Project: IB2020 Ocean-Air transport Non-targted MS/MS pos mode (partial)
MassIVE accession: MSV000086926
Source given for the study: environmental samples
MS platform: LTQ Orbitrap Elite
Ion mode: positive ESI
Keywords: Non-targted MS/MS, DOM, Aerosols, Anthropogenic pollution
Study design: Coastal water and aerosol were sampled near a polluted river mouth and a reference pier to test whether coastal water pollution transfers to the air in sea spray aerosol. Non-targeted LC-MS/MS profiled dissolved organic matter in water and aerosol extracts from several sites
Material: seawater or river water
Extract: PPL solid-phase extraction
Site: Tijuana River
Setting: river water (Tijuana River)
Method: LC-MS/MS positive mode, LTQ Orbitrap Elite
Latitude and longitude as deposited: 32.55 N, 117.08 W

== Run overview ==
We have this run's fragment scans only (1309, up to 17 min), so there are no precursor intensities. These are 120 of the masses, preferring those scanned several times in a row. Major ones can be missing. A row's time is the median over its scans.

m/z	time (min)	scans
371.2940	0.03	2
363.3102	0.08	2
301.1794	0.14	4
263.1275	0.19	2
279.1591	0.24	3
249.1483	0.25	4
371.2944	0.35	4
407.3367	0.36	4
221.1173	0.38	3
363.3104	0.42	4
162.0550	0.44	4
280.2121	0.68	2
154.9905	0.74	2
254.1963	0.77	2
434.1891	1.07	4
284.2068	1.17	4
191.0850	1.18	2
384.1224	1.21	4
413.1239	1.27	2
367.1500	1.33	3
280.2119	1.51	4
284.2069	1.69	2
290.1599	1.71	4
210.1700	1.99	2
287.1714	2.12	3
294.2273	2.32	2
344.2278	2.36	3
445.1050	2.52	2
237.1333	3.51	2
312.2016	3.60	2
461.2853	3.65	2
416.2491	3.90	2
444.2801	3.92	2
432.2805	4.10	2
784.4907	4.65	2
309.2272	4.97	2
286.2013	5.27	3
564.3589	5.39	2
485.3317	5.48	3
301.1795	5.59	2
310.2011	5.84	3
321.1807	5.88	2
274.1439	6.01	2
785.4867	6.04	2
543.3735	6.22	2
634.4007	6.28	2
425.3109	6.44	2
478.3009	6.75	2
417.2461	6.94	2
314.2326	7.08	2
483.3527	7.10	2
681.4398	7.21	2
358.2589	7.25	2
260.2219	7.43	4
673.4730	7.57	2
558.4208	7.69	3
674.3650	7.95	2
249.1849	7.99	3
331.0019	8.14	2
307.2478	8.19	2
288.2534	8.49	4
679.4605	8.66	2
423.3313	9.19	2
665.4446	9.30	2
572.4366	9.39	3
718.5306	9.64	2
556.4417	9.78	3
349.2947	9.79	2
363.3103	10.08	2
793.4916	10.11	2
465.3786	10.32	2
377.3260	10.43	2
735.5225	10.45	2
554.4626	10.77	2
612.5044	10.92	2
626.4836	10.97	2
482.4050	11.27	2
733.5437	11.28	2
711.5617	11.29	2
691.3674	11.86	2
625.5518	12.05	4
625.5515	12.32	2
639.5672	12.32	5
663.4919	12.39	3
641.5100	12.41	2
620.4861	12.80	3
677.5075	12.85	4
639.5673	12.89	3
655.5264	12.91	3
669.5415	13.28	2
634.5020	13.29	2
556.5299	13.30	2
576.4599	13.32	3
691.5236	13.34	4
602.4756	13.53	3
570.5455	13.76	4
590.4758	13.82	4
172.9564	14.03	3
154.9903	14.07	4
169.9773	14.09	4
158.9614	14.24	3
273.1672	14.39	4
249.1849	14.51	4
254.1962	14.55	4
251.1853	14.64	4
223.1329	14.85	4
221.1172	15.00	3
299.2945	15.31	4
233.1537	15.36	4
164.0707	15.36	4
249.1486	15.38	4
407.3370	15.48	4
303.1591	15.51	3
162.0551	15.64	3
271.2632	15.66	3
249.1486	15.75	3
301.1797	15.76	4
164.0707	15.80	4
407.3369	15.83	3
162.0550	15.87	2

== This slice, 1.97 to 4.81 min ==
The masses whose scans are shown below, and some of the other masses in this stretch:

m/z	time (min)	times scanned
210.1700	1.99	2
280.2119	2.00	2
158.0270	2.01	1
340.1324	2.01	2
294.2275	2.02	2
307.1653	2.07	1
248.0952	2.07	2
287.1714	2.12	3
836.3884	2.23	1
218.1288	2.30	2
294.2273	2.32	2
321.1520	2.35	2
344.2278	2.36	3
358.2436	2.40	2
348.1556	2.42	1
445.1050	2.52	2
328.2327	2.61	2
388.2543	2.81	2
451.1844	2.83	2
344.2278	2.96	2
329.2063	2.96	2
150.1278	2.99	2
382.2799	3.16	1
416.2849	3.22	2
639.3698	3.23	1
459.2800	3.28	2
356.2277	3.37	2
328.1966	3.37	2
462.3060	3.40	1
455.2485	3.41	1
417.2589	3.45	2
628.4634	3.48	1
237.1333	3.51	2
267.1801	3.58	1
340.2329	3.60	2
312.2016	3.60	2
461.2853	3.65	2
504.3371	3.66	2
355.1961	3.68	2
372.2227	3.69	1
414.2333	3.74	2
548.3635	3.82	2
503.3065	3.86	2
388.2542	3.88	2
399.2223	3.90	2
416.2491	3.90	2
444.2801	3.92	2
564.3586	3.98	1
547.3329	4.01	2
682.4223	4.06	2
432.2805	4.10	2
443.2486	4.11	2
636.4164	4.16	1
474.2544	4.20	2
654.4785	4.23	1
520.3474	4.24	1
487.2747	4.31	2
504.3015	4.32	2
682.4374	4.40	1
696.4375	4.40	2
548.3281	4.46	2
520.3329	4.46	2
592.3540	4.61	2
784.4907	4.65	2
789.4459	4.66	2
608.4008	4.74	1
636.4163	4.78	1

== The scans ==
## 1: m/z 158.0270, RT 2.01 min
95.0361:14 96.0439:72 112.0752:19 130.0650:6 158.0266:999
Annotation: Likely formula C6H7NO2S ([M+H]+, ion C6H8NO2S+). Estimated probability 0.71.
Annotated peaks: 95.0361 C5H5NO+•; 96.0439 C5H6NO+ loss of CH2OS; 158.0266 C6H8NO2S+ (precursor)
Structure candidates for C6H7NO2S [M+H]+, most likely first: 36% 2-methylsulfonylpyridine, CS(=O)(=O)c1ccccn1; 64% none of these

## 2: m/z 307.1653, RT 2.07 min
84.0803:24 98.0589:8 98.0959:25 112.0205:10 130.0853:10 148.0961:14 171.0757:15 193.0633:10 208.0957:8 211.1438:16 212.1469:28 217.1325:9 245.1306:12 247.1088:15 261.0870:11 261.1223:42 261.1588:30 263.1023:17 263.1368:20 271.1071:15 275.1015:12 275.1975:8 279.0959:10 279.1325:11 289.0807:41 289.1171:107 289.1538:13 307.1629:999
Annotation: Ion formula probably C16H23N2O4+. The call may need more than this one scan.

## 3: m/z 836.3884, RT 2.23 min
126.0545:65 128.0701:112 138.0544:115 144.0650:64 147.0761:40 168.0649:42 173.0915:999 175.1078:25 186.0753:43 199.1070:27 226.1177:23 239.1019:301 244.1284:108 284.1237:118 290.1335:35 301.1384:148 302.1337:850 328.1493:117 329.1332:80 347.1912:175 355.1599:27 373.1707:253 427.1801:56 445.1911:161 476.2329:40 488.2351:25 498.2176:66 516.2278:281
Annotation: Likely formula C34H57N7O17 ([M+H]+, ion C34H58N7O17+). Estimated probability 0.78. Likely class: Carboxylic acids and derivatives.
Annotated peaks: 126.0545 C6H8NO2+; 128.0701 C6H10NO2+; 138.0544 C7H8NO2+; 144.0650 C6H10NO3+; 147.0761 C5H11N2O3+; 168.0649 C8H10NO3+; 173.0915 C7H13N2O3+; 186.0753 C8H12NO4+; 239.1019 C11H15N2O4+; 347.1912 C14H27N4O6+; 373.1707 C15H25N4O7+; 445.1911 C18H29N4O9+; 498.2176 C21H32N5O9+

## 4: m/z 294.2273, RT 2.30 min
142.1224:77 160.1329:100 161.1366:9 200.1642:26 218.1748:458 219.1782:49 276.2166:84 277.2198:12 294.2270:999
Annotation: Likely formula C14H31NO5 ([M+H]+, ion C14H32NO5+). Estimated probability 0.88.
Annotated peaks: 142.1224 C8H16NO+; 160.1329 C8H18NO2+; 200.1642 C11H22NO2+; 218.1748 C11H24NO3+ loss of C3H8O2; 276.2166 C14H30NO4+ loss of H2O; 294.2270 C14H32NO5+ (precursor)

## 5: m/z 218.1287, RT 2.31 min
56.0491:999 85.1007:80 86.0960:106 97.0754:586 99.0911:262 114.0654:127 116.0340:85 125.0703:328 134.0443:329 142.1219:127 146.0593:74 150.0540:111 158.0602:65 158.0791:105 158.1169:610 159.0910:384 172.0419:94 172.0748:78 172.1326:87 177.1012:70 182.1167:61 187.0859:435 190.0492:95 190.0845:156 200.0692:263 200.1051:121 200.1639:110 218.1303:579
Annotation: [M+H]+ of C12H15N3O, probably Noramidopyrine, CNc1c(C)n(C)n(-c2ccccc2)c1=O. Estimated probability 0.76. Likely class: Azoles.
Annotated peaks: 56.0491 C3H6N+; 85.1007 C6H13+; 86.0960 C5H12N+; 97.0754 C5H9N2+; 99.0911 C5H11N2+; 114.0654 C4H8N3O+; 125.0703 C6H9N2O+ loss of C6H7N; 146.0593 C9H8NO+ loss of C3H8N2; 158.0602 C10H8NO+ loss of C2H8N2; 159.0910 C10H11N2+ loss of C2H5NO; 172.0748 C11H10NO+ loss of CH6N2; 177.1012 C10H13N2O+ loss of C2H3N; 187.0859 C11H11N2O+ loss of CH5N; 218.1303 C12H16N3O+ (precursor)
Structure candidates for C12H15N3O [M+H]+, most likely first: 76% Noramidopyrine, CNc1c(C)n(C)n(-c2ccccc2)c1=O; 24% none of these

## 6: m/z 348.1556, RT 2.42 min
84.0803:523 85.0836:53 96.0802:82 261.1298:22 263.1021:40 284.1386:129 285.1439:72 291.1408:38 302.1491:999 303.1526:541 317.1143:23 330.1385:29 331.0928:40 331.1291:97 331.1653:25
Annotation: Mass differences fit CH2O2 to 302.1491, CH2O2 + H2O to 284.1386. Fragments with one fitting formula: 96.0802 C6H10N+, 84.0803 C5H10N+. Commonly read as 84.0803 (lysine or pipecolate immonium), though other structures fit. No formula scored well. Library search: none.

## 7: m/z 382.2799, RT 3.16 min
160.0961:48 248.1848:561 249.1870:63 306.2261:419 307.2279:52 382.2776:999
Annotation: Formula candidates: C18H40NO7+, score 0.67. Assuming C18H40NO7+: assigned product ions: 306.2261 C15H32NO5+, 248.1848 C12H26NO4+, 160.0961 C7H14NO3+. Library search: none.

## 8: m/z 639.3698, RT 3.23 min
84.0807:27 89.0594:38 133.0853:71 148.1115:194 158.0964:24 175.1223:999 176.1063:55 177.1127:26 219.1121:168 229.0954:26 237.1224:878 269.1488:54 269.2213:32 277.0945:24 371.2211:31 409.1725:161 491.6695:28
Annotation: Fragments with one fitting formula: 148.1115 C10H14N+, 133.0853 C6H13O3+. No formula scored well. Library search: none.

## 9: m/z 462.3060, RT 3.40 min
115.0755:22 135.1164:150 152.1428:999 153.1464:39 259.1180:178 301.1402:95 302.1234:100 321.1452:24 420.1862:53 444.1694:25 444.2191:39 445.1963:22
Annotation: Probably HexCer 17:1;O2, C23H43NO8, as [M+H]+. Estimated probability 0.70.
Annotated peaks: 135.1164 C10H15+; 152.1428 C10H18N+

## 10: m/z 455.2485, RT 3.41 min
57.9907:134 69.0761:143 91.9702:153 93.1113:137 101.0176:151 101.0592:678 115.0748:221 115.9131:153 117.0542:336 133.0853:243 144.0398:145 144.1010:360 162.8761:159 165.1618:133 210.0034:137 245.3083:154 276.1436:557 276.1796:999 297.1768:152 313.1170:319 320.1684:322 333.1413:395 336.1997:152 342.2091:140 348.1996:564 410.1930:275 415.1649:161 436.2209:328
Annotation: Composition C20H39O11+; not identified further. A better scan would help confirm this.

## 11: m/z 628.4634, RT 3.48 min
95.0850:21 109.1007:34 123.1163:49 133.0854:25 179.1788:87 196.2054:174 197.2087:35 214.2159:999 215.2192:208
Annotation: Formula candidates: C31H66NO11+, score 0.53. Top candidate: [M+NH4]+ of C31H62O11. Assuming C31H66NO11+: fragment formulas: 214.2159 C13H28NO+, 196.2054 C13H26N+, 179.1788 C13H23+, 123.1163 C9H15+. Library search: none.

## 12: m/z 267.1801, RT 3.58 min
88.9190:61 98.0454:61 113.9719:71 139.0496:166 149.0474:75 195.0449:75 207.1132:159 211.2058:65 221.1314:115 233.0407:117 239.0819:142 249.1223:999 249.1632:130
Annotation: Composition C12H27O6+; not identified further. A better scan would help confirm this.

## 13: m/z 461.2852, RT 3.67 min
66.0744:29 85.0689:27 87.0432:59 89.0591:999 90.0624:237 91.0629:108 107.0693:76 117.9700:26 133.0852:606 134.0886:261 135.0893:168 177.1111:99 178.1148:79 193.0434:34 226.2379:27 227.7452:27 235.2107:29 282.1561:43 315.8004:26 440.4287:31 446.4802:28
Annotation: Fragments with one fitting formula: 133.0852 C6H13O3+, 89.0591 C4H9O2+. Commonly read as 133.0852 (polyethylene glycol unit), 89.0591 (polyethylene glycol unit), though other structures fit. No formula scored well. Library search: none.

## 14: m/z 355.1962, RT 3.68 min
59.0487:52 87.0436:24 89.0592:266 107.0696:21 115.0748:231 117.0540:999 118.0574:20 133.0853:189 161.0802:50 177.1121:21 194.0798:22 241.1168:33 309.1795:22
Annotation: Likely formula C15H30O9 ([M+H]+, ion C15H31O9+). Estimated probability 0.74.
Annotated peaks: 59.0487 C3H7O+; 89.0592 C4H9O2+; 115.0748 C6H11O2+; 117.0540 C5H9O3+; 133.0853 C6H13O3+; 161.0802 C7H13O4+
Structure candidates for C15H30O9 [M+H]+, most likely first: 21% COC(=O)COCCOCCOCCOCCOCCOCCO; 13% O=C(O)CCOCCOCCOCCOCCOCCOCCO; 66% none of these

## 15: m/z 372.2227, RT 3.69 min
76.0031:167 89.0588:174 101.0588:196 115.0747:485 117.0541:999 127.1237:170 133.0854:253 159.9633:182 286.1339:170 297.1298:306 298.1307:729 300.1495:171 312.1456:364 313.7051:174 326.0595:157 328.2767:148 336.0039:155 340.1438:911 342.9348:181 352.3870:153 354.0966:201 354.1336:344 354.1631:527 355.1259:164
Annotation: Appears at about the same time as scan 14, and the two masses fit one molecule, C15H30O9, as [M+H]+ there and [M+NH4]+ here. [M+NH4]+ of C15H30O9; best candidate, uncertain: O=C(O)CCOCCOCCOCCOCCOCCOCCO.

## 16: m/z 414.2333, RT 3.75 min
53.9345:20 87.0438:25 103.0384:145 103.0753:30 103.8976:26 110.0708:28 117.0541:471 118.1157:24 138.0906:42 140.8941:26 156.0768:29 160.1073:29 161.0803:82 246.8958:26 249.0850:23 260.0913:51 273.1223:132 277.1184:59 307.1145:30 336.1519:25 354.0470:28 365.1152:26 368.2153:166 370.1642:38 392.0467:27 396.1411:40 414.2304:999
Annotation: Likely formula C17H32O10 ([M+NH4]+, ion C17H36NO10+). Estimated probability 0.89. Likely class: Carboxylic acids and derivatives. A better scan would help confirm this.
Annotated peaks: 87.0438 C4H7O2+; 103.0384 C4H7O3+; 103.0753 C5H11O2+; 117.0541 C5H9O3+; 161.0803 C7H13O4+; 414.2304 C17H36NO10+ (precursor)
Structure candidates for C17H32O10 [M+NH4]+, most likely first: 16% COC(=O)CCOCCOCCOCCOCCOCCOCC(=O)OC; 7% COC(=O)CCOCCOCCOCCOCCOCCOCCC(=O)O; 7% CCOC(=O)COCCOCCOCCOCCOCCOCC(=O)OC (in silico); 70% none of these

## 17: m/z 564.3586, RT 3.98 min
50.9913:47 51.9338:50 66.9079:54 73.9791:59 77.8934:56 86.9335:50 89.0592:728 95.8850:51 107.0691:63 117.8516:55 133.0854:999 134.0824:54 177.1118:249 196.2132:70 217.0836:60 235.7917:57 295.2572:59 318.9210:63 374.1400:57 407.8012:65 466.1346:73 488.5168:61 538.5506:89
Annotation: [M+NH4]+ of C24H50O13, probably dodecaethylene glycol, OCCOCCOCCOCCOCCOCCOCCOCCOCCOCCOCCOCCO. A better scan would help confirm this. Estimated probability 0.74.
Annotated peaks: 89.0592 C4H9O2+; 107.0691 C4H11O3+; 133.0854 C6H13O3+; 177.1118 C8H17O4+
Structure candidates for C24H50O13 [M+NH4]+, most likely first: 74% dodecaethylene glycol, OCCOCCOCCOCCOCCOCCOCCOCCOCCOCCOCCOCCO; 26% none of these

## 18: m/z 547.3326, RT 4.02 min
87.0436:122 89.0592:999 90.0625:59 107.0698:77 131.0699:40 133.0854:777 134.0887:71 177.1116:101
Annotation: Appears at about the same time as scan 17, and the two masses fit one molecule, C24H50O13, as [M+NH4]+ there and [M+H]+ here. [M+H]+ of C24H50O13, probably dodecaethylene glycol, OCCOCCOCCOCCOCCOCCOCCOCCOCCOCCOCCOCCO. Estimated probability 0.84.
Annotated peaks: 87.0436 C4H7O2+; 89.0592 C4H9O2+; 107.0698 C4H11O3+; 133.0854 C6H13O3+; 177.1116 C8H17O4+
Structure candidates for C24H50O13 [M+H]+, most likely first: 84% dodecaethylene glycol, OCCOCCOCCOCCOCCOCCOCCOCCOCCOCCOCCOCCO; 16% none of these

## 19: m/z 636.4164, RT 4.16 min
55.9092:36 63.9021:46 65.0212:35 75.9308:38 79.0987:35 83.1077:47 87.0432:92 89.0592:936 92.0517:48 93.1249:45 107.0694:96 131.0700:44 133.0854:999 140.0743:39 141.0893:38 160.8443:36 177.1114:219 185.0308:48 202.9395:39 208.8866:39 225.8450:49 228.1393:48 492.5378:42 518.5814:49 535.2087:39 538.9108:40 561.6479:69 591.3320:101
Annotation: Likely formula C28H58O14 ([M+NH4]+, ion C28H62NO14+). Estimated probability 0.89.
Annotated peaks: 87.0432 C4H7O2+; 89.0592 C4H9O2+; 107.0694 C4H11O3+; 131.0700 C6H11O3+; 133.0854 C6H13O3+; 177.1114 C8H17O4+
Structure candidates for C28H58O14 [M+NH4]+, most likely first: 19% CCOCCOCCOCCOCCOCCOCCOCCOCCOCCOCCOCCOCCOCCO; 13% OCCOCCOCCOCCOCCOCCOCCCCOCCOCCOCCOCCOCCOCCO (in silico); 68% none of these

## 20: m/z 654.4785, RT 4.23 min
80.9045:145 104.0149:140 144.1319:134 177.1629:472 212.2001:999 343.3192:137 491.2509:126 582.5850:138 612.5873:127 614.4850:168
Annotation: Formula candidates: C33H68NO11+, score 0.17. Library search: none.

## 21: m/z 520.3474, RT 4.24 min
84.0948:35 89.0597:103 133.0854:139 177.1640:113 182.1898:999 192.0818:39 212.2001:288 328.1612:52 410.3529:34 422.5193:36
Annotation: Fragments with one fitting formula: 133.0854 C6H13O3+, 89.0597 C4H9O2+. No formula scored well. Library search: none.

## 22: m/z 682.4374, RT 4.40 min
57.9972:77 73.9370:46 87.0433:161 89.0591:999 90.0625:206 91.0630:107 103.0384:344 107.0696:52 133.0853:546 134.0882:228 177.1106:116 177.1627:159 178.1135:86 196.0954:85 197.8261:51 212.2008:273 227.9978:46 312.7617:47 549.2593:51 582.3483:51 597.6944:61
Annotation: Ion formula probably C33H64NO13+. A better scan would help confirm this. Estimated probability 0.73.
Annotated peaks: 87.0433 C4H7O2+; 89.0591 C4H9O2+; 103.0384 C4H7O3+; 107.0696 C4H11O3+; 133.0853 C6H13O3+; 177.1106 C8H17O4+; 177.1627 C13H21+; 196.0954 C10H14NO3+; 212.2008 C13H26NO+; 227.9978 C4H6NO10+

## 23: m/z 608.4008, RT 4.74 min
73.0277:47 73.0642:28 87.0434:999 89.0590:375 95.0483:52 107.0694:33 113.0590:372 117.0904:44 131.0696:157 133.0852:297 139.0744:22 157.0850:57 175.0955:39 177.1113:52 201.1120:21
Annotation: Formula candidates: C30H58NO11+, score 0.66. Assuming C30H58NO11+: fragment formulas: 177.1113 C8H17O4+, 157.0850 C8H13O3+, 133.0852 C6H13O3+, 131.0696 C6H11O3+, 117.0904 C6H13O2+, 113.0590 C6H9O2+, 95.0483 C6H7O+, 89.0590 C4H9O2+, 87.0434 C4H7O2+, 73.0277 C3H5O2+. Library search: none.

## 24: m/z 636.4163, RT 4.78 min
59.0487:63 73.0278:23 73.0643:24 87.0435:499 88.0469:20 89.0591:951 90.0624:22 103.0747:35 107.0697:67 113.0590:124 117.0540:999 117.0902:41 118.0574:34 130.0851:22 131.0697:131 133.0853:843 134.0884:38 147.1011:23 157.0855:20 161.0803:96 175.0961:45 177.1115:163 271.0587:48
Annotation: Ion formula probably C28H62NO14+. The call may need more than this one scan. Estimated probability 0.70.
Annotated peaks: 59.0487 C3H7O+; 87.0435 C4H7O2+; 89.0591 C4H9O2+; 107.0697 C4H11O3+; 113.0590 C6H9O2+; 117.0540 C5H9O3+; 117.0902 C6H13O2+; 131.0697 C6H11O3+; 133.0853 C6H13O3+; 161.0803 C7H13O4+; 175.0961 C8H15O4+; 177.1115 C8H17O4+

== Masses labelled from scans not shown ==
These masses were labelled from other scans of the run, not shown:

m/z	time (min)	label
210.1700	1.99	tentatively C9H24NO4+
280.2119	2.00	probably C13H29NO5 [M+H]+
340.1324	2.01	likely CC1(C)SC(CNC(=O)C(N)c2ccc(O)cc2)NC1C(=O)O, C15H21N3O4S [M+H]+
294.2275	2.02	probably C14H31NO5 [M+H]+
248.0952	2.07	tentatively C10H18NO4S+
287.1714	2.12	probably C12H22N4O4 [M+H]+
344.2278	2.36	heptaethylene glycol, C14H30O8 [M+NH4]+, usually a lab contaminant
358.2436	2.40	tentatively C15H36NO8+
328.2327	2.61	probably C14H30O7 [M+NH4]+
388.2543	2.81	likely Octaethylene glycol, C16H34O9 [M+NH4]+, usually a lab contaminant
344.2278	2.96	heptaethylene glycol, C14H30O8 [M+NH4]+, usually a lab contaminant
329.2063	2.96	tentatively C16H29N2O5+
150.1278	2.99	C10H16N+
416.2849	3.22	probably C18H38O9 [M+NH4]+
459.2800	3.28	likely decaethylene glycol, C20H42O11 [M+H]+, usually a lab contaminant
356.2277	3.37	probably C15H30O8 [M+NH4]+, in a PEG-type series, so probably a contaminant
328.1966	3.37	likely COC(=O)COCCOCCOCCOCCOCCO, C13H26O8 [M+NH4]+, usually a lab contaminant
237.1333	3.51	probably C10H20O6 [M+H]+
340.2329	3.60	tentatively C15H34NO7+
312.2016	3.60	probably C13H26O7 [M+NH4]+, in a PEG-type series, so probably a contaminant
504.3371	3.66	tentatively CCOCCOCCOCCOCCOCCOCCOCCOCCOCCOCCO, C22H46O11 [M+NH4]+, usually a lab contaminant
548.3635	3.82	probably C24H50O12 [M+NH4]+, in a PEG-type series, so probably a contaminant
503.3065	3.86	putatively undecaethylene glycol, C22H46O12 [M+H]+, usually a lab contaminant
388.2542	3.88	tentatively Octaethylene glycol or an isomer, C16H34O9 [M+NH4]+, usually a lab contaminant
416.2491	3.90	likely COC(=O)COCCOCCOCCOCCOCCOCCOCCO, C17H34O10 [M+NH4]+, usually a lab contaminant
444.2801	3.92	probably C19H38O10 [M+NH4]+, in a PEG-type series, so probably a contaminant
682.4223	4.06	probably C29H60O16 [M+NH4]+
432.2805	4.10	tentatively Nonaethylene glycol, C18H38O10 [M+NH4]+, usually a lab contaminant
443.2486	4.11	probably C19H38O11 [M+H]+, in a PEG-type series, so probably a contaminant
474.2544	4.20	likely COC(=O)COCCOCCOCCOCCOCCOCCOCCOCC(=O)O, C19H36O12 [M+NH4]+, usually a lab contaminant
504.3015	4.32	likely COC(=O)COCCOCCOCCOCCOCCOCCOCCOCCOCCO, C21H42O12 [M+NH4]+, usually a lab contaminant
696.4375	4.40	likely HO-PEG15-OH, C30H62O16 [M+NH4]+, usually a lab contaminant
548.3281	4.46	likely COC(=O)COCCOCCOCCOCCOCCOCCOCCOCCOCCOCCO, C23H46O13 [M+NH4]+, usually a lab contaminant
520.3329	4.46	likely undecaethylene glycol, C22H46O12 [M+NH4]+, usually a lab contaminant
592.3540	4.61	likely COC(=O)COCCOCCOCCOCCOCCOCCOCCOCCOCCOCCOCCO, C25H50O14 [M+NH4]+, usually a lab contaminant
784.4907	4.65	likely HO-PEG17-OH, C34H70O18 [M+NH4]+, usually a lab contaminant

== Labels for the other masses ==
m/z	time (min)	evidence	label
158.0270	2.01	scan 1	probably C6H7NO2S [M+H]+
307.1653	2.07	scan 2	tentatively C16H23N2O4+
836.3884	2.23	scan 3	probably C34H57N7O17 [M+H]+
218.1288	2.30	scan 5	likely Noramidopyrine, C12H15N3O [M+H]+
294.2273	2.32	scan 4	probably C14H31NO5 [M+H]+
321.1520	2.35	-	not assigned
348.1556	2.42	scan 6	not assigned
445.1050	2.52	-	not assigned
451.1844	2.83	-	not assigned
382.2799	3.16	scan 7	not assigned
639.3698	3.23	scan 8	not assigned
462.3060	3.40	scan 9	likely HexCer 17:1;O2, C23H43NO8 [M+H]+
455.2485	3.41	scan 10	probably C20H39O11+
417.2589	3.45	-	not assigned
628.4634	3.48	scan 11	not assigned
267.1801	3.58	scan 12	probably C12H27O6+
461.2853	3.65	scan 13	not assigned
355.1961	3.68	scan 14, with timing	probably [M+H]+ of the molecule that gives 372.2227 (tentatively O=C(O)CCOCCOCCOCCOCCOCCOCCO), usually a lab contaminant
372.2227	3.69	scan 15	tentatively O=C(O)CCOCCOCCOCCOCCOCCOCCO, C15H30O9 [M+NH4]+, usually a lab contaminant
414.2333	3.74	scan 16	probably C17H32O10 [M+NH4]+
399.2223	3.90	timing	probably [M+H]+ of the molecule that gives 416.2491 (likely COC(=O)COCCOCCOCCOCCOCCOCCOCCO), usually a lab contaminant
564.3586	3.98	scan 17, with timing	probably [M+NH4]+ of the molecule that gives 547.3329 (likely dodecaethylene glycol), usually a lab contaminant
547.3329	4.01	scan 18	likely dodecaethylene glycol, C24H50O13 [M+H]+, usually a lab contaminant
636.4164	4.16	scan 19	probably C28H58O14 [M+NH4]+, in a PEG-type series, so probably a contaminant
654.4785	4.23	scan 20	not assigned
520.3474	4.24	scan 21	not assigned
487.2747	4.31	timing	probably [M+H]+ of the molecule that gives 504.3015 (likely COC(=O)COCCOCCOCCOCCOCCOCCOCCOCCOCCO), usually a lab contaminant
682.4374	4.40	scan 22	tentatively C33H64NO13+
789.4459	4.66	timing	probably [M+Na]+ of the molecule that gives 784.4907 (likely HO-PEG17-OH), usually a lab contaminant
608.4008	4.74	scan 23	not assigned
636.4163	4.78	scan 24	tentatively C28H62NO14+

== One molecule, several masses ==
- At 3.69 min, 2 masses probably come from one molecule, tentatively O=C(O)CCOCCOCCOCCOCCOCCOCCO (C15H30O9), usually a lab contaminant: 372.2227 [M+NH4]+ and 355.1961 [M+H]+.
- At 3.90 min, 2 masses probably come from one molecule, likely COC(=O)COCCOCCOCCOCCOCCOCCOCCO (C17H34O10), usually a lab contaminant: 416.2491 [M+NH4]+ and 399.2223 [M+H]+.
- At 4.01 min, 2 masses probably come from one molecule, likely dodecaethylene glycol (C24H50O13), usually a lab contaminant: 547.3329 [M+H]+ and 564.3586 [M+NH4]+.
- At 4.32 min, 2 masses probably come from one molecule, likely COC(=O)COCCOCCOCCOCCOCCOCCOCCOCCOCCO (C21H42O12), usually a lab contaminant: 504.3015 [M+NH4]+ and 487.2747 [M+H]+.
- At 4.65 min, 2 masses probably come from one molecule, likely HO-PEG17-OH (C34H70O18), usually a lab contaminant: 784.4907 [M+NH4]+ and 789.4459 [M+Na]+.